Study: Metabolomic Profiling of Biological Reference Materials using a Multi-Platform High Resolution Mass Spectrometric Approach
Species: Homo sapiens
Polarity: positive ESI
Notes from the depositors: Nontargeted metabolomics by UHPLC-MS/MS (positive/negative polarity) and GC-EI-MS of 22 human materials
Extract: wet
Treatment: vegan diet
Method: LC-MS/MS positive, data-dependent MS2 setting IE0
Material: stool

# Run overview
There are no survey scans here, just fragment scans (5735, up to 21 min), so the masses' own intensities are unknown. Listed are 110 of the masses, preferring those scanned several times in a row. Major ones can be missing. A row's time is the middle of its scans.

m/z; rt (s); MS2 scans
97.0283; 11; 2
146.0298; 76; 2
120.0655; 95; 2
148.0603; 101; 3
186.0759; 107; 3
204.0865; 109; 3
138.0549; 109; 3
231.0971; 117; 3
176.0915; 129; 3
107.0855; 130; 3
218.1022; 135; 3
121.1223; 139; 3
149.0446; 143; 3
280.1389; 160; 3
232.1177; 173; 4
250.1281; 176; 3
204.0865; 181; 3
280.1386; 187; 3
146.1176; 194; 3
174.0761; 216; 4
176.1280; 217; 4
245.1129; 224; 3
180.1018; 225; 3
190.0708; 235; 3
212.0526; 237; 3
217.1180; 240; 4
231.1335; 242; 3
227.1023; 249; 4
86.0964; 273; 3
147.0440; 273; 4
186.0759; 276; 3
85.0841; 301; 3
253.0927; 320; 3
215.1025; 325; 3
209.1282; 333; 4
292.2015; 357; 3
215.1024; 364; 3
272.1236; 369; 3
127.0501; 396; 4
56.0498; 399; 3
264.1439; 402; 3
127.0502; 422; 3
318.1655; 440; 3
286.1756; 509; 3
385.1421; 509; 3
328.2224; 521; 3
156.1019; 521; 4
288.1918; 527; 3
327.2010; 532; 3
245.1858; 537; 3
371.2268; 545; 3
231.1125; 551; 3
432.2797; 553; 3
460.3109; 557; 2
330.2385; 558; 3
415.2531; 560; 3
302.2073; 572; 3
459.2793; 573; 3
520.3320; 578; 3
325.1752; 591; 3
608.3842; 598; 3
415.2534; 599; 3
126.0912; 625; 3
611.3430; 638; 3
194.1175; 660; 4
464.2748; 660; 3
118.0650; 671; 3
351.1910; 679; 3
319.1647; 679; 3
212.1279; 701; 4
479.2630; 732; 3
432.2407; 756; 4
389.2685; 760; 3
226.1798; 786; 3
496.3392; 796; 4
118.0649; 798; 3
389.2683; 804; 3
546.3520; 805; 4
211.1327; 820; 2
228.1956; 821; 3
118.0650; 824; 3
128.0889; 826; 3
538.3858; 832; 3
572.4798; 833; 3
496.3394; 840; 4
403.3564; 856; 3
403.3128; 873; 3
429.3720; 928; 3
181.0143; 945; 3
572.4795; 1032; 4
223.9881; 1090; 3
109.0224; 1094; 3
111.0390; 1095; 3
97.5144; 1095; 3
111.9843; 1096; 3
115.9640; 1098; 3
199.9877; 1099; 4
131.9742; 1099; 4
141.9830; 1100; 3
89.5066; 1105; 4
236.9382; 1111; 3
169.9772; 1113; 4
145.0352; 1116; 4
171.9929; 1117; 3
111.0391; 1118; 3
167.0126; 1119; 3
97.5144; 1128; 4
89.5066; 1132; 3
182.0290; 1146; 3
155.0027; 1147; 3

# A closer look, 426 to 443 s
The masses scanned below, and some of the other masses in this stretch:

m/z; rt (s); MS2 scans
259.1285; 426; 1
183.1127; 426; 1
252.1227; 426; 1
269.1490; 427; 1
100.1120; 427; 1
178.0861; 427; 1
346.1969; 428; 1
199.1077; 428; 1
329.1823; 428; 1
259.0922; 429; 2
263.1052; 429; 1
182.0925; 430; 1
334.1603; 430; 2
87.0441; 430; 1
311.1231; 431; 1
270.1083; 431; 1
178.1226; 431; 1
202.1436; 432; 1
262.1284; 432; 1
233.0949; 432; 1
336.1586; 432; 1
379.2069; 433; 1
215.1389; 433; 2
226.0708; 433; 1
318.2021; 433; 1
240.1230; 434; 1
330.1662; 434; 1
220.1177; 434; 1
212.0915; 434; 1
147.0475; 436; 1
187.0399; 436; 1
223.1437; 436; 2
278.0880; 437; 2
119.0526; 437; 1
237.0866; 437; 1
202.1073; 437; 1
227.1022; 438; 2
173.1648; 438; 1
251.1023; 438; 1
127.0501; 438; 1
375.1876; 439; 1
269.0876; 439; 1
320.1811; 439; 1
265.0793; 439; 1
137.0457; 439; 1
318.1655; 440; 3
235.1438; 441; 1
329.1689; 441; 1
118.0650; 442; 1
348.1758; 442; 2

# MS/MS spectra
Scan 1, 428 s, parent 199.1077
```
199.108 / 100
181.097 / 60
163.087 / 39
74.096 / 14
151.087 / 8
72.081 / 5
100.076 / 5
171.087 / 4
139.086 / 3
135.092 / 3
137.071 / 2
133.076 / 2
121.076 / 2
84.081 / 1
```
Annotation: The ion is C9H15N2O3+. (p = 1.00).
Assigned peaks: 72.081 C4H10N+ | 74.096 C4H12N+ | 100.076 C5H10NO+ | 135.092 C8H11N2+ | 139.086 C7H11N2O+ | 151.087 C8H11N2O+ | 163.087 C9H11N2O+ | 181.097 C9H13N2O2+ | 199.108 C9H15N2O3+ (precursor)

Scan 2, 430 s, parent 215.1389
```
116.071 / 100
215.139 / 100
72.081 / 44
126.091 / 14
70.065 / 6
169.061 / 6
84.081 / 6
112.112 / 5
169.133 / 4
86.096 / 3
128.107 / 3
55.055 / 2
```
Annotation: Putatively Valylproline (C10H18N2O3, [M+H]+): CC(C)C(N)C(=O)N1CCCC1C(=O)O.
Assigned peaks: 55.055 C4H7+ | 70.065 C4H8N+ pyrrolinium (proline/pyrrolidine immonium) | 72.081 C4H10N+ valine immonium | 84.081 C5H10N+ | 86.096 C5H12N+ | 116.071 C5H10NO2+ | 215.139 C10H19N2O3+ (precursor)

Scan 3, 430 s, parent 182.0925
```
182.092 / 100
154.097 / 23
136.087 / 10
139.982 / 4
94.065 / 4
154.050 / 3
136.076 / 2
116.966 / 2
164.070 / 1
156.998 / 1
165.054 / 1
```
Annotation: Ion C8H12N3O2+, likely [M+H]+ of C8H11N3O2; structure open. (p = 0.95).
Assigned peaks: 94.065 C6H8N+ | 136.087 C7H10N3+ | 154.097 C7H12N3O+ | 182.092 C8H12N3O2+ (precursor)

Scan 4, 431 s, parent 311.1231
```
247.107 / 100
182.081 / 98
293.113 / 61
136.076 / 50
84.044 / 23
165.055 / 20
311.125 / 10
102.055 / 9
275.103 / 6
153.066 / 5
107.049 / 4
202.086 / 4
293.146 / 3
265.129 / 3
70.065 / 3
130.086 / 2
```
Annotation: Putatively alpha-Glutamyl-Tyrosine (C14H18N2O6, [M+H]+): NC(CCC(=O)O)C(O)=NC(Cc1ccc(O)cc1)C(=O)O.
Assigned peaks: 84.044 C4H6NO+ | 102.055 C4H8NO2+ | 136.076 C8H10NO+ tyrosine immonium | 153.066 C7H9N2O2+ | 165.055 C9H9O3+ | 182.081 C9H12NO3+ | 202.086 C12H12NO2+ | 247.107 C13H15N2O3+ | 293.113 C14H17N2O5+ | 311.125 C14H19N2O6+ (precursor)

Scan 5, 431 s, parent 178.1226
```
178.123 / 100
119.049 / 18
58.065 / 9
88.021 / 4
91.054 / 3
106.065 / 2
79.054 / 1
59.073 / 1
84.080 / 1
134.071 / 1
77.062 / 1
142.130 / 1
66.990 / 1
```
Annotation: The ion is C11H16NO+. (p = 1.00).
Possible structures for C11H16NO [M]+ (probability): 0.34 (3-formylphenyl)methyl-trimethylazanium, C[N+](C)(C)Cc1cccc(C=O)c1 | 0.27 (2-formylphenyl)methyl-trimethylazanium, C[N+](C)(C)Cc1ccccc1C=O | 0.16 trimethyl(phenacyl)azanium, C[N+](C)(C)CC(=O)c1ccccc1 | 0.04 (4-formylphenyl)methyl-trimethylazanium, C[N+](C)(C)Cc1ccc(C=O)cc1 | 0.19 something else
Assigned peaks: 58.065 C3H8N+ | 79.054 C6H7+ | 84.080 C5H10N+ | 91.054 C7H7+ | 106.065 C7H8N+ | 119.049 C8H7O+ | 178.123 C11H16NO+ (precursor)

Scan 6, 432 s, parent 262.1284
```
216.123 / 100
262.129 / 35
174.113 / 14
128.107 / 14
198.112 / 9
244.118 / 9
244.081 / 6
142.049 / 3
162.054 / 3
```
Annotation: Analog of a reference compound (CCC(C)C(NCC(O)C(O)C(O)CO)C(=O)O); mass difference -4.0313, -H4. That gives C11H19NO6 ([M+H]+). Reads as four fewer hydrogens (two more double bonds or rings). The formula is firmer than the structure.
Assigned peaks: 198.112 C10H16NO3+ | 216.123 C10H18NO4+ | 244.118 C11H18NO5+ | 262.129 C11H20NO6+ (precursor)

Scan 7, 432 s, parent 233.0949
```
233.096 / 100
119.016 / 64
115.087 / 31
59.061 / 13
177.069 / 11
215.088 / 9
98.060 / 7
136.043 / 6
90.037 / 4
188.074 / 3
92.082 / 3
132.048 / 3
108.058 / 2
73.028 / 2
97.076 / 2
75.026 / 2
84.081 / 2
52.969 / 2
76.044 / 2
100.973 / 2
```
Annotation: Ion formula probably C9H17N2O3S+. (p = 0.51).
Assigned peaks: 59.061 C2H7N2+ | 90.037 C3H8NS+ | 98.060 C5H8NO+ | 115.087 C5H11N2O+ | 119.016 C4H7O2S+ | 136.043 C4H10NO2S+ | 177.069 C6H13N2O2S+ | 188.074 C8H14NO2S+ | 233.096 C9H17N2O3S+ (precursor)

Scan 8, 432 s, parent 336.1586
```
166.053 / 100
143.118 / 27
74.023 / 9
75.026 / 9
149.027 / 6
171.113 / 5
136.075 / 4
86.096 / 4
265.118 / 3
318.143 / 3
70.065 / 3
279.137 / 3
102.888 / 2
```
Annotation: Ion C13H26N3O5S+, likely [M+H]+ of C13H25N3O5S; structure open. (p = 0.99). Class: Polypeptides.
Possible structures for C13H25N3O5S [M+H]+ (probability): 0.05 CC(C)CC(NC(=O)CN)C(=O)NC(CCS(C)=O)C(=O)O (in silico) | 0.05 CCC(C)C(NC(=O)CN)C(=O)NC(CCS(C)=O)C(=O)O (in silico) | 0.90 something else
Assigned peaks: 74.023 C2H4NO2+ | 75.026 C3H7S+ | 136.075 C8H10NO+ | 143.118 C7H15N2O+ | 149.027 C5H9O3S+ | 166.053 C5H12NO3S+ | 171.113 C8H15N2O2+

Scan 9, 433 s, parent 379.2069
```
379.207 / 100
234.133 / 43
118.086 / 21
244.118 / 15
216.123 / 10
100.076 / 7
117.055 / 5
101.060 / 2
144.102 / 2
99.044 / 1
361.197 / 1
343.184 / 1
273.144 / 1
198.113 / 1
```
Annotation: Ion C16H31N2O8+, likely [M+H]+ of C16H30N2O8; structure open. (p = 0.86).
Assigned peaks: 100.076 C5H10NO+ | 101.060 C5H9O2+ | 117.055 C5H9O3+ | 118.086 C5H12NO2+ | 144.102 C7H14NO2+ | 216.123 C10H18NO4+ | 234.133 C10H20NO5+ | 244.118 C11H18NO5+ | 379.207 C16H31N2O8+ (precursor)

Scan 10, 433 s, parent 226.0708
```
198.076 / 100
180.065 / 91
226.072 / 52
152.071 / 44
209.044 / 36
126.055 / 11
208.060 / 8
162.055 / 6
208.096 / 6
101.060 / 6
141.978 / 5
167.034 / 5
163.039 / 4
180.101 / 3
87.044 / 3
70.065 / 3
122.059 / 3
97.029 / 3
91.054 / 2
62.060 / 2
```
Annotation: The ion is C10H12NO5+. (p = 1.00). Class: Carboxylic acids and derivatives.
Assigned peaks: 101.060 C5H9O2+ | 126.055 C6H8NO2+ | 141.978 C4NO5+ | 152.071 C8H10NO2+ | 162.055 C9H8NO2+ | 167.034 C8H7O4+ | 180.065 C9H10NO3+ | 198.076 C9H12NO4+ | 208.060 C10H10NO4+ | 209.044 C10H9O5+ | 226.072 C10H12NO5+ (precursor)

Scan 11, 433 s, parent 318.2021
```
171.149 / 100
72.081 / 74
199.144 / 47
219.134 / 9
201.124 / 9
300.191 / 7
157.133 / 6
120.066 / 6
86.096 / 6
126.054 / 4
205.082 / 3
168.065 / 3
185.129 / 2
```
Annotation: Ion C14H28N3O5+, likely [M+H]+ of C14H27N3O5; structure open. (p = 0.95).
Assigned peaks: 72.081 C4H10N+ | 86.096 C5H12N+ | 120.066 C4H10NO3+ | 157.133 C8H17N2O+ | 171.149 C9H19N2O+ | 199.144 C10H19N2O2+ | 201.124 C9H17N2O3+ | 219.134 C9H19N2O4+ | 300.191 C14H26N3O4+

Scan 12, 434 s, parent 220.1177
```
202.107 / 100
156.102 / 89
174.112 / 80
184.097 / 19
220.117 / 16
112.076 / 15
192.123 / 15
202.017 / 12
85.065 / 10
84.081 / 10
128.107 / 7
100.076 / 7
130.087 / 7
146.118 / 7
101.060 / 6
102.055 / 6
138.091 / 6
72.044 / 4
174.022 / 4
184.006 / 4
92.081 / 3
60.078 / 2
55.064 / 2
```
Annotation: Ion C9H18NO5+, likely [M+H]+ of C9H17NO5; structure open. (p = 0.95).
Assigned peaks: 72.044 C3H6NO+ | 84.081 C5H10N+ | 85.065 C5H9O+ | 100.076 C5H10NO+ | 101.060 C5H9O2+ | 102.055 C4H8NO2+ | 112.076 C6H10NO+ | 128.107 C7H14NO+ | 130.087 C6H12NO2+ | 138.091 C8H12NO+ | 146.118 C7H16NO2+ | 156.102 C8H14NO2+ | 174.112 C8H16NO3+ | 184.097 C9H14NO3+ | 192.123 C8H18NO4+ | 202.107 C9H16NO4+ | 220.117 C9H18NO5+ (precursor)

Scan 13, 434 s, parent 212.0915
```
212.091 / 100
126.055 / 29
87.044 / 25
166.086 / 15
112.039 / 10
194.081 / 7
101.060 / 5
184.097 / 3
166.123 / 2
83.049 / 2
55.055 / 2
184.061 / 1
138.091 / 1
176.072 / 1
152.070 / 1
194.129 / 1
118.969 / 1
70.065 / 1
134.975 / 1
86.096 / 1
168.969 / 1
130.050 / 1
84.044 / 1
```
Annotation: Ion C10H14NO4+, likely [M+H]+ of C10H13NO4; structure open. (p = 0.83).
Assigned peaks: 55.055 C4H7+ | 83.049 C5H7O+ | 87.044 C4H7O2+ | 101.060 C5H9O2+ | 112.039 C5H6NO2+ | 126.055 C6H8NO2+ | 166.086 C9H12NO2+ | 184.097 C9H14NO3+ | 194.081 C10H12NO3+ | 212.091 C10H14NO4+ (precursor)

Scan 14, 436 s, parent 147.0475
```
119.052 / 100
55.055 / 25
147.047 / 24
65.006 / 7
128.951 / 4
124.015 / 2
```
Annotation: The ion is C6H11O2S+. (p = 0.99).
Assigned peaks: 55.055 C4H7+ | 65.006 CH5OS+ | 119.052 C5H11OS+ | 147.047 C6H11O2S+ (precursor)

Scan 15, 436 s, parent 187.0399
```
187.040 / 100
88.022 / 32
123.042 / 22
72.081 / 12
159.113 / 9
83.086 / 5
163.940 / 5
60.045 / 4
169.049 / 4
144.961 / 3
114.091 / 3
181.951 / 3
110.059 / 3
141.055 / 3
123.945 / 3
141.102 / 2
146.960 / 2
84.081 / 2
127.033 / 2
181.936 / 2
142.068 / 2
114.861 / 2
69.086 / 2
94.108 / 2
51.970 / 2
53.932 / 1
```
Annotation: The ion is C6H12NaO3S+. This ion alone may not settle the call.

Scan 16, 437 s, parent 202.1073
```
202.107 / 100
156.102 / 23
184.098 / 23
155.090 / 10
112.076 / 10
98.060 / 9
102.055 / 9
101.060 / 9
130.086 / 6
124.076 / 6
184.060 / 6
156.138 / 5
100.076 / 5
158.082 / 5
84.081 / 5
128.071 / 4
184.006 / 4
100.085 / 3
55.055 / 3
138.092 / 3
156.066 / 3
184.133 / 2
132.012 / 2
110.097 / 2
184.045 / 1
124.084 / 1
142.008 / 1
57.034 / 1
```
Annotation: Elutes with scan 12, and together they fit one molecule, C9H17NO5, as [M+H]+ there and [M+H-H2O]+ here. The ion is then C9H16NO4+.
Assigned peaks: 55.055 C4H7+ | 57.034 C3H5O+ | 84.081 C5H10N+ | 98.060 C5H8NO+ | 100.076 C5H10NO+ | 101.060 C5H9O2+ | 102.055 C4H8NO2+ | 110.097 C7H12N+ | 112.076 C6H10NO+ | 124.076 C7H10NO+ | 128.071 C6H10NO2+ | 130.086 C6H12NO2+ | 138.092 C8H12NO+ | 156.066 C7H10NO3+ | 156.102 C8H14NO2+ | 158.082 C7H12NO3+ | 184.098 C9H14NO3+ | 202.107 C9H16NO4+ (precursor)

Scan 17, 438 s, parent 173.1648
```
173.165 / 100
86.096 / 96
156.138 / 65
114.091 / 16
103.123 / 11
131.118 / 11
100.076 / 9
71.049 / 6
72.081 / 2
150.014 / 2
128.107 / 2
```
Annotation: Ion C9H21N2O+, likely [M+H]+ of C9H20N2O; structure open. (p = 0.98). Class: Carboximidic acids and derivatives.
Possible structures for C9H20N2O [M+H]+ (probability): 0.11 N-(5-aminopentyl)butanamide, CCCC(=O)NCCCCCN (in silico) | 0.05 N-(5-aminopentyl)-2-methylpropanamide, CC(C)C(=O)NCCCCCN | 0.84 something else
Assigned peaks: 71.049 C4H7O+ | 86.096 C5H12N+ | 100.076 C5H10NO+ | 103.123 C5H15N2+ | 114.091 C6H12NO+ | 131.118 C6H15N2O+ | 156.138 C9H18NO+ | 173.165 C9H21N2O+ (precursor)

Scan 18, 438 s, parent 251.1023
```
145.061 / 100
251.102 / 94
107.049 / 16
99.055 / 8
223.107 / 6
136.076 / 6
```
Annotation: The ion is C12H15N2O4+. (p = 1.00). Class: Carboxylic acids and derivatives.
Assigned peaks: 99.055 C4H7N2O+ | 107.049 C7H7O+ | 136.076 C8H10NO+ | 145.061 C5H9N2O3+ | 223.107 C11H15N2O3+ | 251.102 C12H15N2O4+ (precursor)

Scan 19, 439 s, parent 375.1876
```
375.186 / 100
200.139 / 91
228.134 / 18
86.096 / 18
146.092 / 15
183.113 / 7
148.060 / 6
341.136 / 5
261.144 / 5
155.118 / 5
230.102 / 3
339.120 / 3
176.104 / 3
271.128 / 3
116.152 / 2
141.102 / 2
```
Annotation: Ion C15H27N4O7+, likely [M+H]+ of C15H26N4O7; structure open. (p = 0.95).
Assigned peaks: 86.096 C5H12N+ | 146.092 C5H12N3O2+ | 148.060 C5H10NO4+ | 155.118 C8H15N2O+ | 183.113 C9H15N2O2+ | 200.139 C9H18N3O2+ | 228.134 C10H18N3O3+ | 261.144 C11H21N2O5+ | 375.186 C15H27N4O7+ (precursor)

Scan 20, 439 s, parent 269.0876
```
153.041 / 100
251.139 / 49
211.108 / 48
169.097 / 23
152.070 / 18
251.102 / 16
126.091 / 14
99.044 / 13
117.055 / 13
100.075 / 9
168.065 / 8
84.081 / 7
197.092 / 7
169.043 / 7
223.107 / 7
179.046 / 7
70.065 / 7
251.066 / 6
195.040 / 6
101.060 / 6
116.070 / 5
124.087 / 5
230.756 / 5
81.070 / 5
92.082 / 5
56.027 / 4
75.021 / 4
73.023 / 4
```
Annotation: Ion C10H13N4O5+, likely [M+H]+ of C10H12N4O5; structure open. (p = 0.95).
Assigned peaks: 70.065 C4H8N+ | 81.070 C6H9+ | 84.081 C5H10N+ | 99.044 C5H7O2+ | 100.075 C5H10NO+ | 101.060 C5H9O2+ | 116.070 C5H10NO2+ | 117.055 C5H9O3+ | 124.087 C6H10N3+ | 126.091 C7H12NO+ | 152.070 C8H10NO2+ | 153.041 C5H5N4O2+ | 168.065 C8H10NO3+ | 169.097 C8H13N2O2+ | 179.046 C8H7N2O3+ | 195.040 C8H7N2O4+ | 197.092 C9H13N2O3+

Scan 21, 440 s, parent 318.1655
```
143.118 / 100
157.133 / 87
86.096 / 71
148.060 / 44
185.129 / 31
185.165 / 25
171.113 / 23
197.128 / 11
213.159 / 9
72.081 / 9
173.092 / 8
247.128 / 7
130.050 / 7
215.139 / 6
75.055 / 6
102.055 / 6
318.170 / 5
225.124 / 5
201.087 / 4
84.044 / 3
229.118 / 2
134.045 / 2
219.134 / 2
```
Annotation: Ion C13H24N3O6+, likely [M+H]+ of C13H23N3O6; structure open. (p = 0.97).
Assigned peaks: 72.081 C4H10N+ | 75.055 C2H7N2O+ | 86.096 C5H12N+ | 102.055 C4H8NO2+ | 130.050 C5H8NO3+ | 143.118 C7H15N2O+ | 148.060 C5H10NO4+ | 157.133 C8H17N2O+ | 171.113 C8H15N2O2+ | 173.092 C7H13N2O3+ | 185.129 C9H17N2O2+ | 185.165 C10H21N2O+ | 197.128 C10H17N2O2+ | 213.159 C11H21N2O2+ | 215.139 C10H19N2O3+ | 225.124 C11H17N2O3+ | 247.128 C10H19N2O5+

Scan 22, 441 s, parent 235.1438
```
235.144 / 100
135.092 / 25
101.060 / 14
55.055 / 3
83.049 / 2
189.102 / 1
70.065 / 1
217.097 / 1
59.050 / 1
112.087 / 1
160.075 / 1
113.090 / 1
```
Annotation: The ion is C13H19N2O2+. (p = 0.94).
Assigned peaks: 55.055 C4H7+ | 70.065 C4H8N+ | 83.049 C5H7O+ | 101.060 C5H9O2+ | 135.092 C8H11N2+ | 189.102 C11H13N2O+ | 235.144 C13H19N2O2+ (precursor)

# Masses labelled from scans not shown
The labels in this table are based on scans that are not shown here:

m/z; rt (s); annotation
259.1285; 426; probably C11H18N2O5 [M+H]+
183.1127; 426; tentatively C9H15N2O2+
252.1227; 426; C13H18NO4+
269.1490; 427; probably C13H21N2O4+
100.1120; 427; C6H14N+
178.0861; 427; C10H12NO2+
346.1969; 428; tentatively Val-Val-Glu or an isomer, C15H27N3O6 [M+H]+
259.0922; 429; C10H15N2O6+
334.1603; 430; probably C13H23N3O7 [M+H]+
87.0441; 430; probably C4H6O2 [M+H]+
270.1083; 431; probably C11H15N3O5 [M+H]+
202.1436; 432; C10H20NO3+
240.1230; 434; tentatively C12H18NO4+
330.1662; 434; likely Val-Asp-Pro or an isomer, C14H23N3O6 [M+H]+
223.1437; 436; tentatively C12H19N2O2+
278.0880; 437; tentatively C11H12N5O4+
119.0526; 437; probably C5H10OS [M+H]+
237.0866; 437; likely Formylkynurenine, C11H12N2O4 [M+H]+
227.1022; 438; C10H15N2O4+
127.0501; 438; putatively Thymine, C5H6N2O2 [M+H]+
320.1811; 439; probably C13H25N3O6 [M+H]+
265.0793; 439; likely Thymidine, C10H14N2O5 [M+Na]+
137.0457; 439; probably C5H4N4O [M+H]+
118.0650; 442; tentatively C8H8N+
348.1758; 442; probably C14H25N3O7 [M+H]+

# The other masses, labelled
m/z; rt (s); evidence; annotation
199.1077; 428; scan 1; C9H15N2O3+
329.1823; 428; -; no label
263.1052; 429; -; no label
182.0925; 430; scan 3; probably C8H11N3O2 [M+H]+
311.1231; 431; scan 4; putatively alpha-Glutamyl-Tyrosine, C14H18N2O6 [M+H]+
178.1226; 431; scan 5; C11H16NO+
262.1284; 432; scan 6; probably C11H19NO6 [M+H]+
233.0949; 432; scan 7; tentatively C9H17N2O3S+
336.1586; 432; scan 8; probably C13H25N3O5S [M+H]+
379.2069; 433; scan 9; probably C16H30N2O8 [M+H]+
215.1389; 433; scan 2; putatively Valylproline, C10H18N2O3 [M+H]+
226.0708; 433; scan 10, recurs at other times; C10H12NO5+ (perhaps background, or a peak's tail)
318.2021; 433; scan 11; probably C14H27N3O5 [M+H]+
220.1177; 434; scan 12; probably C9H17NO5 [M+H]+
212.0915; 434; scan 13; probably C10H13NO4 [M+H]+
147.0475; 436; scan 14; C6H11O2S+
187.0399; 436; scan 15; probably C6H12NaO3S+
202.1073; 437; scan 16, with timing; probably [M+H-H2O]+ of the molecule that gives 220.1177 (C9H17NO5)
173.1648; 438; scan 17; probably C9H20N2O [M+H]+
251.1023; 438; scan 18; C12H15N2O4+
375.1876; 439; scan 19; probably C15H26N4O7 [M+H]+
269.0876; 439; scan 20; probably C10H12N4O5 [M+H]+
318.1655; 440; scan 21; probably C13H23N3O6 [M+H]+
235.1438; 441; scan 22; C13H19N2O2+
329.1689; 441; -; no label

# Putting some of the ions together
- At 434 s, 2 masses probably come from one molecule, C9H17NO5: 220.1177 [M+H]+ and 202.1073 [M+H-H2O]+.